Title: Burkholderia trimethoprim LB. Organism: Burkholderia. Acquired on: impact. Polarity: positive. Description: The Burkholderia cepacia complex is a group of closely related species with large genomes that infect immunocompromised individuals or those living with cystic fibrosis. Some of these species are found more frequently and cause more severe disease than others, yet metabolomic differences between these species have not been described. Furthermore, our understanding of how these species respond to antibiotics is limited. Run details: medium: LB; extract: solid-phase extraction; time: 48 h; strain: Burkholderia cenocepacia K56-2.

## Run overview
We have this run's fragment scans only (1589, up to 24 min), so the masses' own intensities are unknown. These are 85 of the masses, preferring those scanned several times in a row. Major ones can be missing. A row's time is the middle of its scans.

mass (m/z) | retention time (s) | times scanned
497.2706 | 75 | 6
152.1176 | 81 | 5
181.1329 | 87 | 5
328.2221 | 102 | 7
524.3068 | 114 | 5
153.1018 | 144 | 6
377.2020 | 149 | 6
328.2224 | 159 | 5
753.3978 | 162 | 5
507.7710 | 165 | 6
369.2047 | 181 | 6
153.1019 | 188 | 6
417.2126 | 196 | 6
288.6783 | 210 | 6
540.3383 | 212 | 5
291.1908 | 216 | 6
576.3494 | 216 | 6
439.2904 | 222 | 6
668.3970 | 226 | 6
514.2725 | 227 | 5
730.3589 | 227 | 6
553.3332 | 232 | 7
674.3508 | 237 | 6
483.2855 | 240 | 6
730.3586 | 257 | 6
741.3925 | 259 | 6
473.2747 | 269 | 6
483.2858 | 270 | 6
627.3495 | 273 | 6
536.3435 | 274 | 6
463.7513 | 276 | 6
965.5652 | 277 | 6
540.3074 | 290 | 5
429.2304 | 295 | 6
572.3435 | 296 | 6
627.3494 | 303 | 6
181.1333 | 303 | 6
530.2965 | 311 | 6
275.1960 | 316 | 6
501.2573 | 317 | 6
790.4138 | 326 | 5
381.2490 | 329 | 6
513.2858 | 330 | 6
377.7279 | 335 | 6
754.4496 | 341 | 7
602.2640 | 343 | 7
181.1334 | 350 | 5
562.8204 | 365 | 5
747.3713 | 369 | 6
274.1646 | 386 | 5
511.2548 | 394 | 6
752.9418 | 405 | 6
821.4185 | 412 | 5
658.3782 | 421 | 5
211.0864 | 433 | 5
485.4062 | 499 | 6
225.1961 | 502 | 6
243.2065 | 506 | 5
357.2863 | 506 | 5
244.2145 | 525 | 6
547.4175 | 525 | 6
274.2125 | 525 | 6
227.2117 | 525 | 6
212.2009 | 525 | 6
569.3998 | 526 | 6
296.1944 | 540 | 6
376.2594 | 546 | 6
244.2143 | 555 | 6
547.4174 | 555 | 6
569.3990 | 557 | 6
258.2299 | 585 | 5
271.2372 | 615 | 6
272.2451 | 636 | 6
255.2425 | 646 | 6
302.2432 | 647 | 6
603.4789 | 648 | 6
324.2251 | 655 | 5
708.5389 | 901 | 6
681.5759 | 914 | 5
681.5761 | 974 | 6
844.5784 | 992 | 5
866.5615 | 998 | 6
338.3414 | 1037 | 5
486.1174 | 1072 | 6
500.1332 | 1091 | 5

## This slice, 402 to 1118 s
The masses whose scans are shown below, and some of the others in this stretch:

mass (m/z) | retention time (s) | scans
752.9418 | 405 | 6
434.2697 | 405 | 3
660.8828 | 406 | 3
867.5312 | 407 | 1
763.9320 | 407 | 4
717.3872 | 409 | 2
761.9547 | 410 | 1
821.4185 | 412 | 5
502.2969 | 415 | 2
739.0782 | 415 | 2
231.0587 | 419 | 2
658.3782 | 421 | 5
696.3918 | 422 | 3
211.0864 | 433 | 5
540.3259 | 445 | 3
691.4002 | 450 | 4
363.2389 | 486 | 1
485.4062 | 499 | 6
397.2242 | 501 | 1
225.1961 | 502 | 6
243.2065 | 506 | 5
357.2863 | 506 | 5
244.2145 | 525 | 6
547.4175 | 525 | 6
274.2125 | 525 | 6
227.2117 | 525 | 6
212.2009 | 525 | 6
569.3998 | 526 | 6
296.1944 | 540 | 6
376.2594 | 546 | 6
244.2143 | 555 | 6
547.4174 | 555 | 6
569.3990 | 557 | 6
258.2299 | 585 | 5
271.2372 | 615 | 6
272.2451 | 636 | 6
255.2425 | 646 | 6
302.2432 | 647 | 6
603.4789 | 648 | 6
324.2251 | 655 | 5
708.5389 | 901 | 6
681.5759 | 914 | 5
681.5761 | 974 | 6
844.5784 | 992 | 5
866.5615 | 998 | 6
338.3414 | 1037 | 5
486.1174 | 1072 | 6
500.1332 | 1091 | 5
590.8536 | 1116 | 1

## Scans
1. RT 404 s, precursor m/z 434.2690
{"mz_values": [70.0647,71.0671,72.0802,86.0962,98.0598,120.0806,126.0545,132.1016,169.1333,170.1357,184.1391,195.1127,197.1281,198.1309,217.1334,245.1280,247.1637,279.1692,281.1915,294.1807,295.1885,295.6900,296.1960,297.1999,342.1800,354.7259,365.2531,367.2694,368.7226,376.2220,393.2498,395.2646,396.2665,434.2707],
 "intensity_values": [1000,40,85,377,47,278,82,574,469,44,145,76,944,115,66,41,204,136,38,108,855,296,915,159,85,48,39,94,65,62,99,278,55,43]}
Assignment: Fragments with one fitting formula: 120.0806 C8H10N+, 86.0962 C5H12N+, 72.0802 C4H10N+, 70.0647 C4H8N+. Often a marker: 120.0806 (phenylalanine immonium), 86.0962 (leucine or isoleucine immonium), 70.0647 (proline immonium); isomers are possible.

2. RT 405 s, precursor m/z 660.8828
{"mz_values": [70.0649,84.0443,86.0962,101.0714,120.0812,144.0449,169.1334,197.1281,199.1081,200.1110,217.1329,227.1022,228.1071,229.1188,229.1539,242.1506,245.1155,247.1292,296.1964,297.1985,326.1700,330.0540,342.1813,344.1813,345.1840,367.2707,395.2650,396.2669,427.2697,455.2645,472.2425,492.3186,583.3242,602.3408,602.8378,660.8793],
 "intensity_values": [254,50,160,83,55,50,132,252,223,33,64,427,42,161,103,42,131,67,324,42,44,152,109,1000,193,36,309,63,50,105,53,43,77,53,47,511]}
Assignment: Fragments with one fitting formula: 120.0812 C8H10N+, 101.0714 C4H9N2O+, 86.0962 C5H12N+, 70.0649 C4H8N+. Often a marker: 86.0962 (leucine or isoleucine immonium), 70.0649 (proline immonium); isomers are possible.

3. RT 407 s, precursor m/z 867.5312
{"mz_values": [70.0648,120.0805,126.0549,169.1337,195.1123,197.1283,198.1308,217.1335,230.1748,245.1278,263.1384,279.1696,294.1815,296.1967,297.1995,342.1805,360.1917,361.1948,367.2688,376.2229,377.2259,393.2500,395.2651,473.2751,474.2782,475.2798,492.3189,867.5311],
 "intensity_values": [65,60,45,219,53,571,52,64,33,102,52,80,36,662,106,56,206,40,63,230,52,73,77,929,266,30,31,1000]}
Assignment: Tentative composition C45H71N8O9+. (p = 0.66).
Peaks:
  70.0648 = C4H8N+
  120.0805 = C8H10N+
  126.0549 = C6H8NO2+
  169.1337 = C9H17N2O+
  195.1123 = C10H15N2O2+
  197.1283 = C10H17N2O2+
  217.1335 = C13H17N2O+
  245.1278 = C14H17N2O2+
  263.1384 = C14H19N2O3+
  279.1696 = C15H23N2O3+
  296.1967 = C15H26N3O3+
  342.1805 = C19H24N3O3+
  867.5311 = precursor

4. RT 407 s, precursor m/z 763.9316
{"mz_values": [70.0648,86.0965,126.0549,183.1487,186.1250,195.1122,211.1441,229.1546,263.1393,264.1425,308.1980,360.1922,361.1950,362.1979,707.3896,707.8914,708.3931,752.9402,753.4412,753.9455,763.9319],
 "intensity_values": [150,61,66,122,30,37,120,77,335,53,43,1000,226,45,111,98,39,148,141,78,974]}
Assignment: Fragments with one fitting formula: 86.0965 C5H12N+, 70.0648 C4H8N+. Often a marker: 70.0648 (proline immonium); isomers are possible.

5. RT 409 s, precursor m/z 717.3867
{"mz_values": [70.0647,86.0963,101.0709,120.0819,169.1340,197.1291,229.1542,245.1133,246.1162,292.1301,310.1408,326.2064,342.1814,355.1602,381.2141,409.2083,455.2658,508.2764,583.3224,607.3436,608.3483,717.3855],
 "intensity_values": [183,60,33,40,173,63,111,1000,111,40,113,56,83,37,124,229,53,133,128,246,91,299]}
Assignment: Fragments with one fitting formula: 169.1340 C9H17N2O+, 86.0963 C5H12N+, 70.0647 C4H8N+. Often a marker: 70.0647 (proline immonium); isomers are possible.

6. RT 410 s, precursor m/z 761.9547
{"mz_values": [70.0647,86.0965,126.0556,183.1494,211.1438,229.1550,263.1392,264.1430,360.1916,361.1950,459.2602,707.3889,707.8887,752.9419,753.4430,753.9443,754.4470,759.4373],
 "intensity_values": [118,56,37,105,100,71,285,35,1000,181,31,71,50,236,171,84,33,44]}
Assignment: Fragments with one fitting formula: 86.0965 C5H12N+, 70.0647 C4H8N+.

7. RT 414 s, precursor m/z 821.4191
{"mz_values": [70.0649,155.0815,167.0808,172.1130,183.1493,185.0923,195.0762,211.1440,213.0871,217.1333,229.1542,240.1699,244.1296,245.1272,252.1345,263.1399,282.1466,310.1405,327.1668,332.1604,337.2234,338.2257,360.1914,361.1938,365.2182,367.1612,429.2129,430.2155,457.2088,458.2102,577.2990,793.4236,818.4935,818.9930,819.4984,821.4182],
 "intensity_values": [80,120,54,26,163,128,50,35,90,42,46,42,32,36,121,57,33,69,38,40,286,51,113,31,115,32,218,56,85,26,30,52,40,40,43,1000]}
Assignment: Likely formula C41H56N8O10 ([M+H]+, ion C41H57N8O10+). (p = 0.89).
Peaks:
  70.0649 = C4H8N+
  155.0815 = C7H11N2O2+
  167.0808 = C8H11N2O2+
  172.1130 = C12H14N+
  183.1493 = C10H19N2O+
  185.0923 = C8H13N2O3+
  195.0762 = C9H11N2O3+
  211.1440 = C11H19N2O2+
  217.1333 = C13H17N2O+
  229.1542 = C11H21N2O3+
  240.1699 = C12H22N3O2+
  245.1272 = C14H17N2O2+
  252.1345 = C12H18N3O3+
  263.1399 = C14H19N2O3+
  282.1466 = C14H16N7+
  793.4236 = C40H57N8O9+ (CO lost)
  821.4182 = precursor

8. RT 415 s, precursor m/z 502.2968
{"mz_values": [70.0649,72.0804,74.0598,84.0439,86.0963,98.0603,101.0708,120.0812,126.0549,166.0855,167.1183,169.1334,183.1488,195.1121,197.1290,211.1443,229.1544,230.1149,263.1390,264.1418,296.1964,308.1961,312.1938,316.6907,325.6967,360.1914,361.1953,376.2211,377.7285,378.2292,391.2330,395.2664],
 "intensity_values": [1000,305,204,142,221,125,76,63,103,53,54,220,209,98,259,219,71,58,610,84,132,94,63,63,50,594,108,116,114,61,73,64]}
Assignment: Fragments with one fitting formula: 167.1183 C9H15N2O+, 120.0812 C8H10N+, 101.0708 C4H9N2O+, 98.0603 C5H8NO+, 86.0963 C5H12N+, 84.0439 C4H6NO+, 74.0598 C3H8NO+, 72.0804 C4H10N+, 70.0649 C4H8N+. Often a marker: 86.0963 (leucine or isoleucine immonium), 70.0649 (proline immonium); isomers are possible.

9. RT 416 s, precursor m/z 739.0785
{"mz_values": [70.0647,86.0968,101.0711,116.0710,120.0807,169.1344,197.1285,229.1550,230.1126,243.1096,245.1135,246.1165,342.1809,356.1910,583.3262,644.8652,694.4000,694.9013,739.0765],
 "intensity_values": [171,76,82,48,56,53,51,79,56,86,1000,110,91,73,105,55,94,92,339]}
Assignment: Fragments with one fitting formula: 169.1344 C9H17N2O+, 120.0807 C8H10N+, 101.0711 C4H9N2O+, 86.0968 C5H12N+, 70.0647 C4H8N+. Often a marker: 70.0647 (proline immonium); isomers are possible.

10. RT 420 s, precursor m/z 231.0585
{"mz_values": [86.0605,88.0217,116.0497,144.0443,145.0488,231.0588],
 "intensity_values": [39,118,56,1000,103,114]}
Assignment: [M+H]+ of C12H10N2OS; best candidate, uncertain: 3-(4,5-dihydro-1,3-thiazole-2-carbonyl)-1H-indole, O=C(C1=NCCS1)c1c[nH]c2ccccc12. (p = 0.56).
Possible structures for C12H10N2OS [M+H]+ (probability):
  0.56 3-(4,5-dihydro-1,3-thiazole-2-carbonyl)-1H-indole, O=C(C1=NCCS1)c1c[nH]c2ccccc12
  0.44 other
Peaks:
  88.0217 = C3H6NS+
  116.0497 = C8H6N+
  144.0443 = C9H6NO+ (C3H5NS lost)
  231.0588 = precursor

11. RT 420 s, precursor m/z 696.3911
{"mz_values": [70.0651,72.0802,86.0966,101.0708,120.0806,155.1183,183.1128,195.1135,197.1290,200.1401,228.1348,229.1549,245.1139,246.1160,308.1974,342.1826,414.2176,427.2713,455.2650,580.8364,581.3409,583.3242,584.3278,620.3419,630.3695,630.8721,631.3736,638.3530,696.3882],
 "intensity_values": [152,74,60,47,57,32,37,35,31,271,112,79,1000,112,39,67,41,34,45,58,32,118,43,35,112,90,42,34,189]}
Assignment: Tentative composition C32H54N7O10+. This scan alone may not settle the call. (p = 0.69).
Peaks:
  70.0651 = C4H8N+
  72.0802 = C4H10N+
  86.0966 = C5H12N+
  101.0708 = C4H9N2O+
  120.0806 = C8H10N+
  200.1401 = C9H18N3O2+
  228.1348 = C10H18N3O3+
  229.1549 = C11H21N2O3+
  414.2176 = C14H32N5O9+
  630.3695 = C29H52N5O10+ (C3H2N2 lost)
  696.3882 = precursor

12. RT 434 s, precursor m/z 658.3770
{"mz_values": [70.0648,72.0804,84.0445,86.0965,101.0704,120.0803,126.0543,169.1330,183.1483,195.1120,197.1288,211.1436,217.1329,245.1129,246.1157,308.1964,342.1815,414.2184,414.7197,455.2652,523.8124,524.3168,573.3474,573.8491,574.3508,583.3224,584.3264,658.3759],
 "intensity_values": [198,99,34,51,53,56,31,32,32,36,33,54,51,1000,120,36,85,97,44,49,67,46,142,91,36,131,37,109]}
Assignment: Fragments with one fitting formula: 120.0803 C8H10N+, 101.0704 C4H9N2O+, 86.0965 C5H12N+, 72.0804 C4H10N+, 70.0648 C4H8N+. Often a marker: 70.0648 (proline immonium); isomers are possible.

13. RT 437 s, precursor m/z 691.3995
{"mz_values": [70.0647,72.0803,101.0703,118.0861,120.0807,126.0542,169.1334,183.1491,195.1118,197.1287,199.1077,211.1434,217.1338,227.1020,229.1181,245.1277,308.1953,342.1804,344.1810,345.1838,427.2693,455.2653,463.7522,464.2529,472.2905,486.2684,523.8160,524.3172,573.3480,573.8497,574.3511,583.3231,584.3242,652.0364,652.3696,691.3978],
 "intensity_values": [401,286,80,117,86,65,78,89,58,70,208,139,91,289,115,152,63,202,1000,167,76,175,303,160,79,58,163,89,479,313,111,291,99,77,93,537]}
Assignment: Fragments with one fitting formula: 120.0807 C8H10N+, 118.0861 C5H12NO2+, 101.0703 C4H9N2O+, 72.0803 C4H10N+, 70.0647 C4H8N+. Often a marker: 70.0647 (proline immonium); isomers are possible.

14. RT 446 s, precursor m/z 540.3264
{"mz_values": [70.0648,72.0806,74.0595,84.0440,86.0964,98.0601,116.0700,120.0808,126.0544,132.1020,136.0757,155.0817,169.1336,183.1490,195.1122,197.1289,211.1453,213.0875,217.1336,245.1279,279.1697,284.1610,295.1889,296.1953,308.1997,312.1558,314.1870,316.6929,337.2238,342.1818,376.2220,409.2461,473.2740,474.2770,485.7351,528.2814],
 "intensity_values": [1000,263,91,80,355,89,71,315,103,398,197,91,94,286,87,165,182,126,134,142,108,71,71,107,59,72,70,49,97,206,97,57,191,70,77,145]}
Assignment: Fragments with one fitting formula: 132.1020 C6H14NO2+, 120.0808 C8H10N+, 116.0700 C5H10NO2+, 86.0964 C5H12N+, 84.0440 C4H6NO+, 74.0595 C3H8NO+, 72.0806 C4H10N+, 70.0648 C4H8N+. Often a marker: 120.0808 (phenylalanine immonium), 86.0964 (leucine or isoleucine immonium), 70.0648 (proline immonium); isomers are possible.

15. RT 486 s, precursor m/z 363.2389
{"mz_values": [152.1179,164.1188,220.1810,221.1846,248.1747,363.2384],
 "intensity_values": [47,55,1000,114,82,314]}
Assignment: Tentative formulas, best first: C19H31N4O3+, score 0.49.

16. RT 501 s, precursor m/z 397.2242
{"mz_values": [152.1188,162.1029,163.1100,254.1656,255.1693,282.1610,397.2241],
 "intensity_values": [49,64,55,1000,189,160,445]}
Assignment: Likely formula C22H28N4O3 ([M+H]+, ion C22H29N4O3+). (p = 0.89). Likely class: Carboxylic acids and derivatives.
Peaks:
  152.1188 = C8H14N3+
  162.1029 = C9H12N3+
  254.1656 = C16H20N3+
  397.2241 = precursor

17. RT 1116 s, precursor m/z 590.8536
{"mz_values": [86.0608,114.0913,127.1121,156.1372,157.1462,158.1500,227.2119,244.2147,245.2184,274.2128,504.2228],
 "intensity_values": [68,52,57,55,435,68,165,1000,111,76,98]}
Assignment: Fragments with one fitting formula: 127.1121 C8H15O+, 86.0608 C4H8NO+.

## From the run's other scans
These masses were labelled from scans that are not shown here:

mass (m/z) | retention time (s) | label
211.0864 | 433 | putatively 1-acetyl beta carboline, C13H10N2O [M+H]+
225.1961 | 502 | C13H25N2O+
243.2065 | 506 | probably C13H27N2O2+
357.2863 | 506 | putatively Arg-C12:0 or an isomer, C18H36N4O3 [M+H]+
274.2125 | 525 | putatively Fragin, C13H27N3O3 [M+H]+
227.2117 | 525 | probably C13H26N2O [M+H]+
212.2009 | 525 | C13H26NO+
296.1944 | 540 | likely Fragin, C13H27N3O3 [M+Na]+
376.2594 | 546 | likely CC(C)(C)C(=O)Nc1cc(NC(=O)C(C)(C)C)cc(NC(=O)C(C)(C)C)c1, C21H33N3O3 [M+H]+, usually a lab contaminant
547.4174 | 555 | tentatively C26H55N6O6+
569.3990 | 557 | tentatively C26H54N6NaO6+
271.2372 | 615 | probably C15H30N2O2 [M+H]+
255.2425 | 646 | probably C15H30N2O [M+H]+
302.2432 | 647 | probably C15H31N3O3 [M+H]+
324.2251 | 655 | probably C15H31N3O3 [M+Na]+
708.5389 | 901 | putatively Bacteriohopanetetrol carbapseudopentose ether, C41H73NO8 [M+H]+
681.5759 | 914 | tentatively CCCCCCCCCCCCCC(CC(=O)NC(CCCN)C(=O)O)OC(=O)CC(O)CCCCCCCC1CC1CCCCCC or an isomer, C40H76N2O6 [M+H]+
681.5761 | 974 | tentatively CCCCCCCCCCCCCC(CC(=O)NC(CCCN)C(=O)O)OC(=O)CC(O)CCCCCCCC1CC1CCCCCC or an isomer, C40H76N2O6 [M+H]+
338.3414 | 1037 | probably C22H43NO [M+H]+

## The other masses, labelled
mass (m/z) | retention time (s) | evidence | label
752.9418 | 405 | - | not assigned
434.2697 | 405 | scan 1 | not assigned
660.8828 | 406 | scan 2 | not assigned
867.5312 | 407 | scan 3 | tentatively C45H71N8O9+
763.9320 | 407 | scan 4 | not assigned
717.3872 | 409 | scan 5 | not assigned
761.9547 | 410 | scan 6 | not assigned
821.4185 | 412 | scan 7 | probably C41H56N8O10 [M+H]+
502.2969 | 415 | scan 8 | not assigned
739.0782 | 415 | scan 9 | not assigned
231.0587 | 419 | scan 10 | tentatively 3-(4,5-dihydro-1,3-thiazole-2-carbonyl)-1H-indole, C12H10N2OS [M+H]+
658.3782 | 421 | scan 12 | not assigned
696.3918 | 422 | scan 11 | tentatively C32H54N7O10+
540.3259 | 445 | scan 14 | not assigned
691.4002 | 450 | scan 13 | not assigned
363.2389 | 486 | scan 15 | not assigned
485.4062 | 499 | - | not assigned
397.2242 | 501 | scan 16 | probably C22H28N4O3 [M+H]+
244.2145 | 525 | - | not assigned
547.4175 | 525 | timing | probably [2M+H]+ of the molecule that gives 274.2125 (putatively Fragin)
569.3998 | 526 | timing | probably [2M+Na]+ of the molecule that gives 274.2125 (putatively Fragin)
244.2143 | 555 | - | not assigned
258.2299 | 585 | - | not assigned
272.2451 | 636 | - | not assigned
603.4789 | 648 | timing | probably [2M+H]+ of the molecule that gives 302.2432 (C15H31N3O3)
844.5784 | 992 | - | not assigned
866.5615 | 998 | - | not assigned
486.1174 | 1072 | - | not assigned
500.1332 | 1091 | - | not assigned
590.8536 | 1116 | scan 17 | not assigned

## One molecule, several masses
- At 525 s, 3 masses probably come from one molecule, putatively Fragin (C13H27N3O3): 274.2125 [M+H]+, 547.4175 [2M+H]+ and 569.3998 [2M+Na]+.
- At 647 s, 2 masses probably come from one molecule, C15H31N3O3: 302.2432 [M+H]+ and 603.4789 [2M+H]+.